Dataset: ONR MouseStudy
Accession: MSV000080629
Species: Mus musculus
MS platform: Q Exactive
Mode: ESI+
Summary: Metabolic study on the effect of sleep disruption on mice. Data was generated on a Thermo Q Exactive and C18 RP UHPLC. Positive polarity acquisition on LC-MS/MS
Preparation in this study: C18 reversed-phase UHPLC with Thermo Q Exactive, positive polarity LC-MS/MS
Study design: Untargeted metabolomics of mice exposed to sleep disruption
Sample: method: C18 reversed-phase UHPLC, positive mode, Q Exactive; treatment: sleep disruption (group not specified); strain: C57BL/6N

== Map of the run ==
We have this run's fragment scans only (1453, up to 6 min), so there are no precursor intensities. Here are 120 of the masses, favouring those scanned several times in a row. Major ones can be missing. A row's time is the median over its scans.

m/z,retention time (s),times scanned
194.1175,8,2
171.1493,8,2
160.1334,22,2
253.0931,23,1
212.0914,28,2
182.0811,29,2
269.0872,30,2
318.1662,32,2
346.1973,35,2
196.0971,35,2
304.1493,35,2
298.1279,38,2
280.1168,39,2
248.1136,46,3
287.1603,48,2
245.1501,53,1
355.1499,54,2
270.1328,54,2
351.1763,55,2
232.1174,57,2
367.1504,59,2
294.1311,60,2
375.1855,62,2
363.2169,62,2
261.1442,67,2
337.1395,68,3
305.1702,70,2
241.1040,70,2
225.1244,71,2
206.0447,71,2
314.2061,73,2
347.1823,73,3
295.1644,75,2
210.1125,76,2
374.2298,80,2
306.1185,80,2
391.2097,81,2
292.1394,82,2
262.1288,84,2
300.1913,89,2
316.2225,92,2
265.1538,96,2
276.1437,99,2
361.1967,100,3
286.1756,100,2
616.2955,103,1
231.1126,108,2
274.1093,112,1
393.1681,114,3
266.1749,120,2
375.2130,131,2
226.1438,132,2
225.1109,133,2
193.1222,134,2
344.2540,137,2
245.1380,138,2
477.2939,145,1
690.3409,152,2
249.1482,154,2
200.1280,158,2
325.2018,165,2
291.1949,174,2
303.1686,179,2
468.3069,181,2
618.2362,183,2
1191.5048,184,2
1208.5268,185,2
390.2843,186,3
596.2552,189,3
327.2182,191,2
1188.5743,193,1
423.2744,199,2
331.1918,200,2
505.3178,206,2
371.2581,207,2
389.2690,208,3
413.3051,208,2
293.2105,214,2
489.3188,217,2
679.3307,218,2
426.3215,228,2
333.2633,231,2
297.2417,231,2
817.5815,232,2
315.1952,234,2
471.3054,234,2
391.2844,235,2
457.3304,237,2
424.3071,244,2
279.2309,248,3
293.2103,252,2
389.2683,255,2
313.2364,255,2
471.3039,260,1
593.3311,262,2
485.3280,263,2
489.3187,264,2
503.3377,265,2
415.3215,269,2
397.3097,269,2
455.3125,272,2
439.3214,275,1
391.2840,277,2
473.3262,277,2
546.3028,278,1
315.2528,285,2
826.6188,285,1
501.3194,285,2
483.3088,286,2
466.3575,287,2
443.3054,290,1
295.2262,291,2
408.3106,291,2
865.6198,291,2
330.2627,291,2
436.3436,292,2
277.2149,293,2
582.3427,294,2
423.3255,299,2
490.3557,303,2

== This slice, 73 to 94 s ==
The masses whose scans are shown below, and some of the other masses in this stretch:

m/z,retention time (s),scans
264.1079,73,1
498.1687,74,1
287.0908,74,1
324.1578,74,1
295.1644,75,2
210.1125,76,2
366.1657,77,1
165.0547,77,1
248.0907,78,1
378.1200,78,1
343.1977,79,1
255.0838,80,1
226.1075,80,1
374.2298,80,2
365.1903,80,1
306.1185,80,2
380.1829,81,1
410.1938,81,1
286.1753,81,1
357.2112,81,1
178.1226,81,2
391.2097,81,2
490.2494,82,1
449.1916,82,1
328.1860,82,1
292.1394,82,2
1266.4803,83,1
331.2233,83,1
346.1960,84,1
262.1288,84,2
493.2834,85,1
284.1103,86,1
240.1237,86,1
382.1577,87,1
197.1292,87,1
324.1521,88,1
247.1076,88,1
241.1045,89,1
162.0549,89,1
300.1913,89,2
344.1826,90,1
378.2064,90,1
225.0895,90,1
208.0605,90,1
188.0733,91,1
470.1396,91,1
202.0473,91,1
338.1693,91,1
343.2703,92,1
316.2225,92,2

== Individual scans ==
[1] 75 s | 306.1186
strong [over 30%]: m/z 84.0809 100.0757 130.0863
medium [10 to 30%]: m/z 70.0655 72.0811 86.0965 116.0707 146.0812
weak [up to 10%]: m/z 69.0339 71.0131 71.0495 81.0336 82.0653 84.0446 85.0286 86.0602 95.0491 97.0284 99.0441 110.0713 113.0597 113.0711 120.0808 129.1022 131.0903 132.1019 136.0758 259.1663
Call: Best ion formula, uncertain: C12H20NO8+. Confidence 0.80.
Annotated peaks: 69.0339 C4H5O+; 70.0655 C4H8N+; 71.0131 C3H3O2+; 71.0495 C4H7O+; 72.0811 C4H10N+; 81.0336 C5H5O+; 84.0446 C4H6NO+; 84.0809 C5H10N+; 86.0602 C4H8NO+; 86.0965 C5H12N+; 95.0491 C6H7O+; 97.0284 C5H5O2+; 99.0441 C5H7O2+; 100.0757 C5H10NO+; 113.0597 C6H9O2+; 116.0707 C5H10NO2+; 120.0808 C8H10N+; 130.0863 C6H12NO2+; 132.1019 C6H14NO2+; 146.0812 C6H12NO3+

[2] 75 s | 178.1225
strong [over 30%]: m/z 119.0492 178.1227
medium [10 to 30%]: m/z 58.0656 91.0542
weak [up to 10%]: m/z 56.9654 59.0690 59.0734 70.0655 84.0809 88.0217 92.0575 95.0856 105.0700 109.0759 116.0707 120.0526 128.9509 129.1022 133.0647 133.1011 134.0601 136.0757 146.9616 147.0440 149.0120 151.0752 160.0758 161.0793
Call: The ion is C11H16NO+. Confidence 1.00.
Annotated peaks: 58.0656 C3H8N+; 70.0655 C4H8N+; 84.0809 C5H10N+; 91.0542 C7H7+; 119.0492 C8H7O+; 134.0601 C8H8NO+; 136.0757 C8H10NO+; 178.1227 precursor
Ranked candidates for C11H16NO [M]+: (3-formylphenyl)methyl-trimethylazanium, C[N+](C)(C)Cc1cccc(C=O)c1 0.34; (2-formylphenyl)methyl-trimethylazanium, C[N+](C)(C)Cc1ccccc1C=O 0.27; trimethyl(phenacyl)azanium, C[N+](C)(C)CC(=O)c1ccccc1 0.16; (4-formylphenyl)methyl-trimethylazanium, C[N+](C)(C)Cc1ccc(C=O)cc1 0.04; something else 0.19

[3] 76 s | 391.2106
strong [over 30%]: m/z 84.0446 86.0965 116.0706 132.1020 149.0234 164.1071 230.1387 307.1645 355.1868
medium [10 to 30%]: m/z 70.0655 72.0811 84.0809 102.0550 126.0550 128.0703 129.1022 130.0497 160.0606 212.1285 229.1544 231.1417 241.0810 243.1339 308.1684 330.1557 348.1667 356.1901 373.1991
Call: Neutral losses: H2O to 373.1991. Fragments with one fitting formula: 130.0497 C5H8NO3+, 116.0706 C5H10NO2+, 102.0550 C4H8NO2+, 86.0965 C5H12N+, 84.0809 C5H10N+, 84.0446 C4H6NO+, 72.0811 C4H10N+, 70.0655 C4H8N+. Commonly read as 86.0965 (leucine or isoleucine immonium), 84.0809 (lysine or pipecolate immonium), 84.0446 (glutamate or glutamine fragment), though other structures fit. No formula scored well. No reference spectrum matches.

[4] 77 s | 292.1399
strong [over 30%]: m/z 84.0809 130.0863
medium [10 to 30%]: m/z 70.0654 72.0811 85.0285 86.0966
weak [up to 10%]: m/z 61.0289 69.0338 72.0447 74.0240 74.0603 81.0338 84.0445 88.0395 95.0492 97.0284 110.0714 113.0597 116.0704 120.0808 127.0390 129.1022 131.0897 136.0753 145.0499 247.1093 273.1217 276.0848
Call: Likely formula C12H21NO7 ([M+H]+, ion C12H22NO7+). Confidence 0.85.
Annotated peaks: 69.0338 C4H5O+; 70.0654 C4H8N+; 72.0811 C4H10N+; 81.0338 C5H5O+; 84.0445 C4H6NO+; 84.0809 C5H10N+; 85.0285 C4H5O2+; 86.0966 C5H12N+; 88.0395 C3H6NO2+; 97.0284 C5H5O2+; 113.0597 C6H9O2+; 116.0704 C5H10NO2+; 120.0808 C8H10N+; 127.0390 C6H7O3+; 130.0863 C6H12NO2+; 136.0753 C8H10NO+

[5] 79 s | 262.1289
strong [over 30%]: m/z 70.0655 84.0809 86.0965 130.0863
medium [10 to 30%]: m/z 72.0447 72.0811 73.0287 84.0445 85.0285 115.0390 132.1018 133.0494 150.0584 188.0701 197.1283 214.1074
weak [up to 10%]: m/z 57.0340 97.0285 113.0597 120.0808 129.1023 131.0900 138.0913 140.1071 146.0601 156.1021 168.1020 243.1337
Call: Likely formula C11H19NO6 ([M+H]+, ion C11H20NO6+). Confidence 0.81.
Annotated peaks: 57.0340 C3H5O+; 70.0655 C4H8N+; 72.0447 C3H6NO+; 72.0811 C4H10N+; 73.0287 C3H5O2+; 84.0445 C4H6NO+; 84.0809 C5H10N+; 85.0285 C4H5O2+; 86.0965 C5H12N+; 97.0285 C5H5O2+; 113.0597 C6H9O2+; 115.0390 C5H7O3+; 120.0808 C8H10N+; 130.0863 C6H12NO2+; 132.1018 C6H14NO2+; 133.0494 C5H9O4+; 138.0913 C8H12NO+; 140.1071 C8H14NO+; 146.0601 C9H8NO+; 156.1021 C8H14NO2+; 168.1020 C9H14NO2+; 214.1074 C10H16NO4+

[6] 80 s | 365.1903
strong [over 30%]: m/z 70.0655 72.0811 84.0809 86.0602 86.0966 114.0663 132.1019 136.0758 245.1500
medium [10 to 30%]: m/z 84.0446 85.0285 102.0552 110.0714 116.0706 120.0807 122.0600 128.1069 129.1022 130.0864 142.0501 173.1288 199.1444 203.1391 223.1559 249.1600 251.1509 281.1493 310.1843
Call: Best ion formula, uncertain: C15H29N2O8+. Another ion of the same compound would help confirm this. Confidence 0.81.
Annotated peaks: 70.0655 C4H8N+; 72.0811 C4H10N+; 84.0446 C4H6NO+; 84.0809 C5H10N+; 85.0285 C4H5O2+; 86.0602 C4H8NO+; 86.0966 C5H12N+; 102.0552 C4H8NO2+; 116.0706 C5H10NO2+; 120.0807 C8H10N+; 122.0600 C7H8NO+; 128.1069 C7H14NO+; 129.1022 C6H13N2O+; 130.0864 C6H12NO2+; 132.1019 C6H14NO2+; 136.0758 C8H10NO+; 142.0501 C6H8NO3+; 173.1288 C8H17N2O2+; 199.1444 C10H19N2O2+; 203.1391 C9H19N2O3+; 223.1559 C13H21NO2+•; 245.1500 C11H21N2O4+; 249.1600 C14H21N2O2+; 251.1509 C14H21NO3+•; 281.1493 C14H21N2O4+; 310.1843 C13H28NO7+

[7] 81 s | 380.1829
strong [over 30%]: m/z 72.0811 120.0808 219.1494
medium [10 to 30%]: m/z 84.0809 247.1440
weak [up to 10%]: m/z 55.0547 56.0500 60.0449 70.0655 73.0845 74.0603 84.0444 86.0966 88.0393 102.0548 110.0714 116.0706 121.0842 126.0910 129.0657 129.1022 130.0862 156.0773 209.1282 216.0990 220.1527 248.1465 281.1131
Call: Tentatively Val-Phe-Asp, CC(C)C(N)C(=O)NC(Cc1ccccc1)C(=O)NC(CC(=O)O)C(=O)O or a related isomer (C18H25N3O6, [M+H]+). Confidence 0.62. Likely class: Polypeptides.
Annotated peaks: 70.0655 C4H8N+; 72.0811 C4H10N+; 74.0603 C3H8NO+; 84.0809 C5H10N+; 86.0966 C5H12N+; 110.0714 C5H8N3+; 116.0706 C5H10NO2+; 120.0808 C8H10N+; 129.1022 C6H13N2O+; 219.1494 C13H19N2O+; 247.1440 C14H19N2O2+; 281.1131 C13H17N2O5+

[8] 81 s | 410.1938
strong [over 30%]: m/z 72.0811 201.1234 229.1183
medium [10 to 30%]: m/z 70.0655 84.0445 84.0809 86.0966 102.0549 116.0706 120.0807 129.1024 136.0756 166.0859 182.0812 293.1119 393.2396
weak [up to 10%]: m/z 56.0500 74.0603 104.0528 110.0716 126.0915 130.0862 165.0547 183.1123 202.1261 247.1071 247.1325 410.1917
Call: Likely formula C19H27N3O7 ([M+H]+, ion C19H28N3O7+). Confidence 0.97.
Annotated peaks: 56.0500 C3H6N+; 70.0655 C4H8N+; 72.0811 C4H10N+; 74.0603 C3H8NO+; 84.0445 C4H6NO+; 84.0809 C5H10N+; 86.0966 C5H12N+; 102.0549 C4H8NO2+; 110.0716 C5H8N3+; 116.0706 C5H10NO2+; 120.0807 C8H10N+; 126.0915 C7H12NO+; 129.1024 C6H13N2O+; 130.0862 C6H12NO2+; 136.0756 C8H10NO+; 165.0547 C9H9O3+; 166.0859 C9H12NO2+; 182.0812 C9H12NO3+; 183.1123 C9H15N2O2+; 201.1234 C9H17N2O3+; 229.1183 C10H17N2O4+; 247.1071 C13H15N2O3+; 247.1325 C15H19O3+; 293.1119 C14H17N2O5+; 410.1917 precursor
Ranked candidates for C19H27N3O7 [M+H]+: Val-Glu-Tyr, CC(C)C(N)C(=O)NC(CCC(=O)O)C(=O)NC(Cc1ccc(O)cc1)C(=O)O 0.48; Glu-Val-Tyr, CC(C)C(NC(=O)C(N)CCC(=O)O)C(=O)NC(Cc1ccc(O)cc1)C(=O)O 0.08; something else 0.44

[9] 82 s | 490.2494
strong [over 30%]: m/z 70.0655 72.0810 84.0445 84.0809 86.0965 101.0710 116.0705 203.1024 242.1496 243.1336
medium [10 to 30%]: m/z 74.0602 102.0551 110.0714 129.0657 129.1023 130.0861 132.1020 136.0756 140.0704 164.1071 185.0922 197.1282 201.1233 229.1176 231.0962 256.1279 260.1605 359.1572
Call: Best ion formula, uncertain: C20H36N5O9+. Confidence 0.61.
Annotated peaks: 70.0655 C4H8N+; 72.0810 C4H10N+; 74.0602 C3H8NO+; 84.0445 C4H6NO+; 84.0809 C5H10N+; 86.0965 C5H12N+; 101.0710 C4H9N2O+; 102.0551 C4H8NO2+; 110.0714 C5H8N3+; 116.0705 C5H10NO2+; 129.0657 C5H9N2O2+; 129.1023 C6H13N2O+; 130.0861 C6H12NO2+; 132.1020 C6H14NO2+; 136.0756 C8H10NO+; 140.0704 C7H10NO2+; 164.1071 C10H14NO+; 185.0922 C8H13N2O3+; 197.1282 C10H17N2O2+; 201.1233 C9H17N2O3+; 203.1024 C8H15N2O4+; 229.1176 C10H17N2O4+; 242.1496 C11H20N3O3+; 243.1336 C11H19N2O4+; 256.1279 C11H18N3O4+; 260.1605 C11H22N3O4+; 359.1572 C14H23N4O7+

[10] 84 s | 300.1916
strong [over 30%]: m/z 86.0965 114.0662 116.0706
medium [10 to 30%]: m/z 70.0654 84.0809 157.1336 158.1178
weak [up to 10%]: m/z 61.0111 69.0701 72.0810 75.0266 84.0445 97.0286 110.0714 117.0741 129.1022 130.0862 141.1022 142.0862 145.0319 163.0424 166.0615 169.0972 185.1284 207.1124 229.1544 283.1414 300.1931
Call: Likely formula C14H25N3O4 ([M+H]+, ion C14H26N3O4+). Confidence 0.98.
Annotated peaks: 70.0654 C4H8N+; 72.0810 C4H10N+; 84.0445 C4H6NO+; 84.0809 C5H10N+; 86.0965 C5H12N+; 114.0662 C4H8N3O+; 116.0706 C5H10NO2+; 129.1022 C6H13N2O+; 142.0862 C7H12NO2+; 157.1336 C8H17N2O+; 158.1178 C8H16NO2+; 185.1284 C9H17N2O2+; 300.1931 precursor
Ranked candidates for C14H25N3O4 [M+H]+: Ala-Ile-Pro, CCC(C)C(NC(=O)C(C)N)C(=O)N1CCCC1C(=O)O 0.34; Ala-Leu-Pro, CC(C)CC(NC(=O)C(C)N)C(=O)N1CCCC1C(=O)O 0.09; Leu-Ala-Pro, CC(C)CC(N)C(=O)NC(C)C(=O)N1CCCC1C(=O)O 0.04; something else 0.53

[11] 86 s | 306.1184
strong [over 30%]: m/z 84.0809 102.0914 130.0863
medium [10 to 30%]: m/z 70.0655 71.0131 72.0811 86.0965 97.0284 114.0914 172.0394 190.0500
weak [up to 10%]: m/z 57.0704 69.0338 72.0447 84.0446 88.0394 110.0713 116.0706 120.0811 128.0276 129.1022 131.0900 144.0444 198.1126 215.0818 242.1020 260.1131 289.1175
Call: Best ion formula, uncertain: C12H20NO8+. Confidence 0.80.
Annotated peaks: 57.0704 C4H9+; 70.0655 C4H8N+; 71.0131 C3H3O2+; 72.0447 C3H6NO+; 72.0811 C4H10N+; 84.0446 C4H6NO+; 84.0809 C5H10N+; 86.0965 C5H12N+; 88.0394 C3H6NO2+; 97.0284 C5H5O2+; 102.0914 C5H12NO+; 114.0914 C6H12NO+; 116.0706 C5H10NO2+; 120.0811 C8H10N+; 130.0863 C6H12NO2+; 144.0444 C9H6NO+; 172.0394 C10H6NO2+; 190.0500 C10H8NO3+; 198.1126 C10H16NO3+; 242.1020 C11H16NO5+; 260.1131 C11H18NO6+

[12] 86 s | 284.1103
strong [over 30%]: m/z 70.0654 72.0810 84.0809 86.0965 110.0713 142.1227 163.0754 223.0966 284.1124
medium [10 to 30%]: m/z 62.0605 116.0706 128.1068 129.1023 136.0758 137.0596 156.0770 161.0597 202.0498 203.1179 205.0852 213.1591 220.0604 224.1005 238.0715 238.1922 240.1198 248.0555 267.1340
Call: Appears at about the same time as scan 5, and together they fit one molecule, C11H19NO6, as [M+H]+ there and [M+Na]+ here. The ion is then C11H19NNaO6+.
Annotated peaks: 62.0605 C2H8NO+; 70.0654 C4H8N+; 72.0810 C4H10N+; 84.0809 C5H10N+; 86.0965 C5H12N+; 116.0706 C5H10NO2+; 128.1068 C7H14NO+; 136.0758 C8H10NO+; 137.0596 C8H9O2+; 142.1227 C8H16NO+; 161.0597 C10H9O2+; 163.0754 C10H11O2+; 240.1198 C10H19NNaO4+; 284.1124 precursor

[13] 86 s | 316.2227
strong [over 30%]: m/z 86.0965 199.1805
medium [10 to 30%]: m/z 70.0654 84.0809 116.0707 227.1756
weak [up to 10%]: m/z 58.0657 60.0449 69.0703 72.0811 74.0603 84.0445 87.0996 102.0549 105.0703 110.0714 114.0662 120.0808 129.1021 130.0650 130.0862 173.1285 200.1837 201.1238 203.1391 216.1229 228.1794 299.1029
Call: Likely formula C15H29N3O4 ([M+H]+, ion C15H30N3O4+). Confidence 0.98.
Annotated peaks: 70.0654 C4H8N+; 72.0811 C4H10N+; 84.0809 C5H10N+; 86.0965 C5H12N+; 116.0707 C5H10NO2+; 129.1021 C6H13N2O+; 173.1285 C8H17N2O2+; 199.1805 C11H23N2O+; 203.1391 C9H19N2O3+; 227.1756 C12H23N2O2+

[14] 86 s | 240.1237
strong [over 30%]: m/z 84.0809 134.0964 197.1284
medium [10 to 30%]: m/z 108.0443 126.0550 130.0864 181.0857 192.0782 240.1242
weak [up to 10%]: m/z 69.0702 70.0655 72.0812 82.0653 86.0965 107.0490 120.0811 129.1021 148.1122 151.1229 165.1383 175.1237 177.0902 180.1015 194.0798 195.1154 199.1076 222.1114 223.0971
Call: Best ion formula, uncertain: C12H18NO4+. A better scan would help confirm this. Confidence 0.90.
Annotated peaks: 70.0655 C4H8N+; 84.0809 C5H10N+; 86.0965 C5H12N+; 107.0490 C7H7O+; 108.0443 C6H6NO+; 126.0550 C6H8NO2+; 130.0864 C6H12NO2+; 134.0964 C9H12N+; 148.1122 C10H14N+; 181.0857 C10H13O3+; 192.0782 C11H12O3+•; 223.0971 C12H15O4+; 240.1242 precursor
Ranked candidates for C12H17NO4 [M+H]+: CCc1c(O)c(=O)ccn1CCCCC(=O)O (in silico) 0.14; something else 0.86

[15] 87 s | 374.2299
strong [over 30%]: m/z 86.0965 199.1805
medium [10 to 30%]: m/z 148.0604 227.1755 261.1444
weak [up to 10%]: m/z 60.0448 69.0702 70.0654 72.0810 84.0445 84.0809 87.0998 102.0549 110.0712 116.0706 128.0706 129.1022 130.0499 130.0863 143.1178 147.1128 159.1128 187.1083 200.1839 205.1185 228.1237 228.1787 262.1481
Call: Tentatively Ile-Ile-Glu, CCC(C)C(N)C(=O)NC(C(=O)NC(CCC(=O)O)C(=O)O)C(C)CC or a related isomer (C17H31N3O6, [M+H]+). Confidence 0.51.
Annotated peaks: 70.0654 C4H8N+; 72.0810 C4H10N+; 84.0809 C5H10N+; 86.0965 C5H12N+; 129.1022 C6H13N2O+; 148.0604 C5H10NO4+; 199.1805 C11H23N2O+; 227.1755 C12H23N2O2+; 261.1444 C11H21N2O5+
Ranked candidates for C17H31N3O6 [M+H]+: Ile-Ile-Glu, CCC(C)C(N)C(=O)NC(C(=O)NC(CCC(=O)O)C(=O)O)C(C)CC 0.16; Leu-Leu-Glu, CC(C)CC(N)C(=O)NC(CC(C)C)C(=O)NC(CCC(=O)O)C(=O)O 0.10; Ile-Leu-Glu, CCC(C)C(N)C(=O)NC(CC(C)C)C(=O)NC(CCC(=O)O)C(=O)O 0.07; Leu-Ile-Glu, CCC(C)C(NC(=O)C(N)CC(C)C)C(=O)NC(CCC(=O)O)C(=O)O 0.05; something else 0.62

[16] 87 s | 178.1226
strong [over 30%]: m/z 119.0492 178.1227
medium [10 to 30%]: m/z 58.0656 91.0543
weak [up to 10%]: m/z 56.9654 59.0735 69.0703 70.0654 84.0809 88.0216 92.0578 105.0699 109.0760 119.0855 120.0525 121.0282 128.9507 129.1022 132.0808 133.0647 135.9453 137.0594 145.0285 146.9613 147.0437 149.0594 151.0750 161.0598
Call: The ion is C11H16NO+. Confidence 1.00.
Annotated peaks: 58.0656 C3H8N+; 84.0809 C5H10N+; 91.0543 C7H7+; 105.0699 C8H9+; 119.0492 C8H7O+; 133.0647 C9H9O+; 178.1227 precursor
Ranked candidates for C11H16NO [M]+: (2-formylphenyl)methyl-trimethylazanium, C[N+](C)(C)Cc1ccccc1C=O 0.38; (3-formylphenyl)methyl-trimethylazanium, C[N+](C)(C)Cc1cccc(C=O)c1 0.18; trimethyl(phenacyl)azanium, C[N+](C)(C)CC(=O)c1ccccc1 0.08; (4-formylphenyl)methyl-trimethylazanium, C[N+](C)(C)Cc1ccc(C=O)cc1 0.05; something else 0.31

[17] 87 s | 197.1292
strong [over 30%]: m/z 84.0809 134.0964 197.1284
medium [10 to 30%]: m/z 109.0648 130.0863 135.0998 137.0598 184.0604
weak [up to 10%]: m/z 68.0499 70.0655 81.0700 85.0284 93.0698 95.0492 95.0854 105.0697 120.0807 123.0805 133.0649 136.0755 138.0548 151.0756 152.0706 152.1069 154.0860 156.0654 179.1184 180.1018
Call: [M+H]+ of C10H16N2O2; best candidate, uncertain: alpha-Amino-1H-pyrrole-1-hexanoic acid, NC(CCCCn1cccc1)C(=O)O. Confidence 0.58. Likely class: Carboxylic acids and derivatives.
Annotated peaks: 81.0700 C6H9+; 84.0809 C5H10N+; 109.0648 C7H9O+; 120.0807 C8H10N+; 130.0863 C6H12NO2+; 134.0964 C9H12N+; 137.0598 C8H9O2+; 138.0548 C7H8NO2+; 151.0756 C9H11O2+; 152.0706 C8H10NO2+; 197.1284 precursor
Ranked candidates for C10H16N2O2 [M+H]+: alpha-Amino-1H-pyrrole-1-hexanoic acid, NC(CCCCn1cccc1)C(=O)O 0.58; Amyclenomycin, NC1C=CC(CCC(N)C(=O)O)C=C1 0.06; something else 0.36

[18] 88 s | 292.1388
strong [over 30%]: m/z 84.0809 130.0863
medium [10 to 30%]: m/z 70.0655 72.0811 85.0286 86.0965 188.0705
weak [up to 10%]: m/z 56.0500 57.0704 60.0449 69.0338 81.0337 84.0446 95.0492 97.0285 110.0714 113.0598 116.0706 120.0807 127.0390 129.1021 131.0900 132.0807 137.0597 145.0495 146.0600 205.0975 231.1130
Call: Likely formula C12H21NO7 ([M+H]+, ion C12H22NO7+). Confidence 0.85.
Annotated peaks: 70.0655 C4H8N+; 72.0811 C4H10N+; 84.0809 C5H10N+; 85.0286 C4H5O2+; 86.0965 C5H12N+; 97.0285 C5H5O2+; 113.0598 C6H9O2+; 116.0706 C5H10NO2+; 127.0390 C6H7O3+; 130.0863 C6H12NO2+; 188.0705 C11H10NO2+

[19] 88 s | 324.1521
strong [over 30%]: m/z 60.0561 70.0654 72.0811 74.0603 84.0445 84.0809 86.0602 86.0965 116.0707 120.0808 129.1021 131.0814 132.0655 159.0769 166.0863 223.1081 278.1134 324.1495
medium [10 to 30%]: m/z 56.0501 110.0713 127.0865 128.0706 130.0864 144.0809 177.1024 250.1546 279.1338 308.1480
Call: Fragments with one fitting formula: 144.0809 C10H10N+, 132.0655 C5H10NO3+, 131.0814 C5H11N2O2+, 120.0808 C8H10N+, 116.0707 C5H10NO2+, 86.0965 C5H12N+, 86.0602 C4H8NO+, 84.0809 C5H10N+, 84.0445 C4H6NO+, 74.0603 C3H8NO+, 72.0811 C4H10N+, 70.0654 C4H8N+, 56.0501 C3H6N+. Commonly read as 120.0808 (phenylalanine immonium), 86.0965 (leucine or isoleucine immonium), 84.0809 (lysine or pipecolate immonium), though other structures fit. Candidate ion formulas, none certain: C13H23N3NaO5+ 0.15; C10H22N5O7+ 0.09. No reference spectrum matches.

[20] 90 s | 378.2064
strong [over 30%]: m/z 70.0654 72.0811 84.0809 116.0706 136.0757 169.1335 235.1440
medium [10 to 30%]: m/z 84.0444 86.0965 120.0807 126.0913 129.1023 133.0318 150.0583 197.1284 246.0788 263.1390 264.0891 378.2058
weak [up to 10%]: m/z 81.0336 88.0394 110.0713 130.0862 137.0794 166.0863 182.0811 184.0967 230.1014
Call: Fragments with one fitting formula: 120.0807 C8H10N+, 116.0706 C5H10NO2+, 88.0394 C3H6NO2+, 86.0965 C5H12N+, 84.0809 C5H10N+, 84.0444 C4H6NO+, 72.0811 C4H10N+, 70.0654 C4H8N+. Commonly read as 120.0807 (phenylalanine immonium), 86.0965 (leucine or isoleucine immonium), 84.0809 (lysine or pipecolate immonium), though other structures fit. No formula scored well. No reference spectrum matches.

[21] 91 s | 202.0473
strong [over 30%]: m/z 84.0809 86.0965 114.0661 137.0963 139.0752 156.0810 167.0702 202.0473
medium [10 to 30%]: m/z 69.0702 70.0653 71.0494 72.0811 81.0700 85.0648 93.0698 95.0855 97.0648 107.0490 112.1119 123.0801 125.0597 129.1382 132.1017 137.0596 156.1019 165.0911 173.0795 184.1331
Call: Fragments with one fitting formula: 93.0698 C7H9+. No formula scored well. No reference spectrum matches.

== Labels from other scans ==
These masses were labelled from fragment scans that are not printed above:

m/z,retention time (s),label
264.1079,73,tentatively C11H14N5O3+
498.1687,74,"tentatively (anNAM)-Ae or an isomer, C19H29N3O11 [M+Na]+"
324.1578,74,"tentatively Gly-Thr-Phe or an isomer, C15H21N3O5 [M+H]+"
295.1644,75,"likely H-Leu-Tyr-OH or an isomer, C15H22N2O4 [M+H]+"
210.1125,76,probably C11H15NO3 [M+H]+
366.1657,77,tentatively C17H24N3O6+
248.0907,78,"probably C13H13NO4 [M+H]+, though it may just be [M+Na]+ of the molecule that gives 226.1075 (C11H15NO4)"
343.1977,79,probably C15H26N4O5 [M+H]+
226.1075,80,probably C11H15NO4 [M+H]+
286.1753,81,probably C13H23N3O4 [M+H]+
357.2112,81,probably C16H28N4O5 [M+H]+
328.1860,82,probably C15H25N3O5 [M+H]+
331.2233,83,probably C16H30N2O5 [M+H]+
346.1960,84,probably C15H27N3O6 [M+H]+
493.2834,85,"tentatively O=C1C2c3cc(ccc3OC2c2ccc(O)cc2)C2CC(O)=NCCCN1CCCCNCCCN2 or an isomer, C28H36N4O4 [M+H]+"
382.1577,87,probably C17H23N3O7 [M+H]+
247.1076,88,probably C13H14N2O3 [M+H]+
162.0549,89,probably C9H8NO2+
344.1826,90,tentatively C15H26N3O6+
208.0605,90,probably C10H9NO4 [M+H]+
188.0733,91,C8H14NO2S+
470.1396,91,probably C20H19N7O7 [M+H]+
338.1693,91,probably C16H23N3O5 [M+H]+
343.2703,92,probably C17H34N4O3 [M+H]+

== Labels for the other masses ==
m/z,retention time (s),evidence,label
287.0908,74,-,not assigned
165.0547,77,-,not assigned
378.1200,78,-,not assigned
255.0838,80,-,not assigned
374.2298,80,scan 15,"tentatively Ile-Ile-Glu or an isomer, C17H31N3O6 [M+H]+"
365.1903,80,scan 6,tentatively C15H29N2O8+
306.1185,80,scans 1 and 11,tentatively C12H20NO8+
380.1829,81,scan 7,"tentatively Val-Phe-Asp or an isomer, C18H25N3O6 [M+H]+"
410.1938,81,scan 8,probably C19H27N3O7 [M+H]+
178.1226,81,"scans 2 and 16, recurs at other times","C11H16NO+ (perhaps background, or a peak's tail)"
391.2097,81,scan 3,not assigned
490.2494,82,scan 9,tentatively C20H36N5O9+
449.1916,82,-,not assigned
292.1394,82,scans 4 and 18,probably C12H21NO7 [M+H]+
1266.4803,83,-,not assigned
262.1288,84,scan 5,probably C11H19NO6 [M+H]+
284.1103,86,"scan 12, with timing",probably [M+Na]+ of the molecule that gives 262.1288 (C11H19NO6)
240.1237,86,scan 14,tentatively C12H18NO4+
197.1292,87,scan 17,"tentatively alpha-Amino-1H-pyrrole-1-hexanoic acid, C10H16N2O2 [M+H]+"
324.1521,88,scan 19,not assigned
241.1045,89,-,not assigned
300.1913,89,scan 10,probably C14H25N3O4 [M+H]+
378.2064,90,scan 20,not assigned
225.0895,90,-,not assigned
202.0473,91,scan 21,not assigned
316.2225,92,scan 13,probably C15H29N3O4 [M+H]+

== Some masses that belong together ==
- At 84 s, 2 masses probably come from one molecule, C11H19NO6: 262.1288 [M+H]+ and 284.1103 [M+Na]+.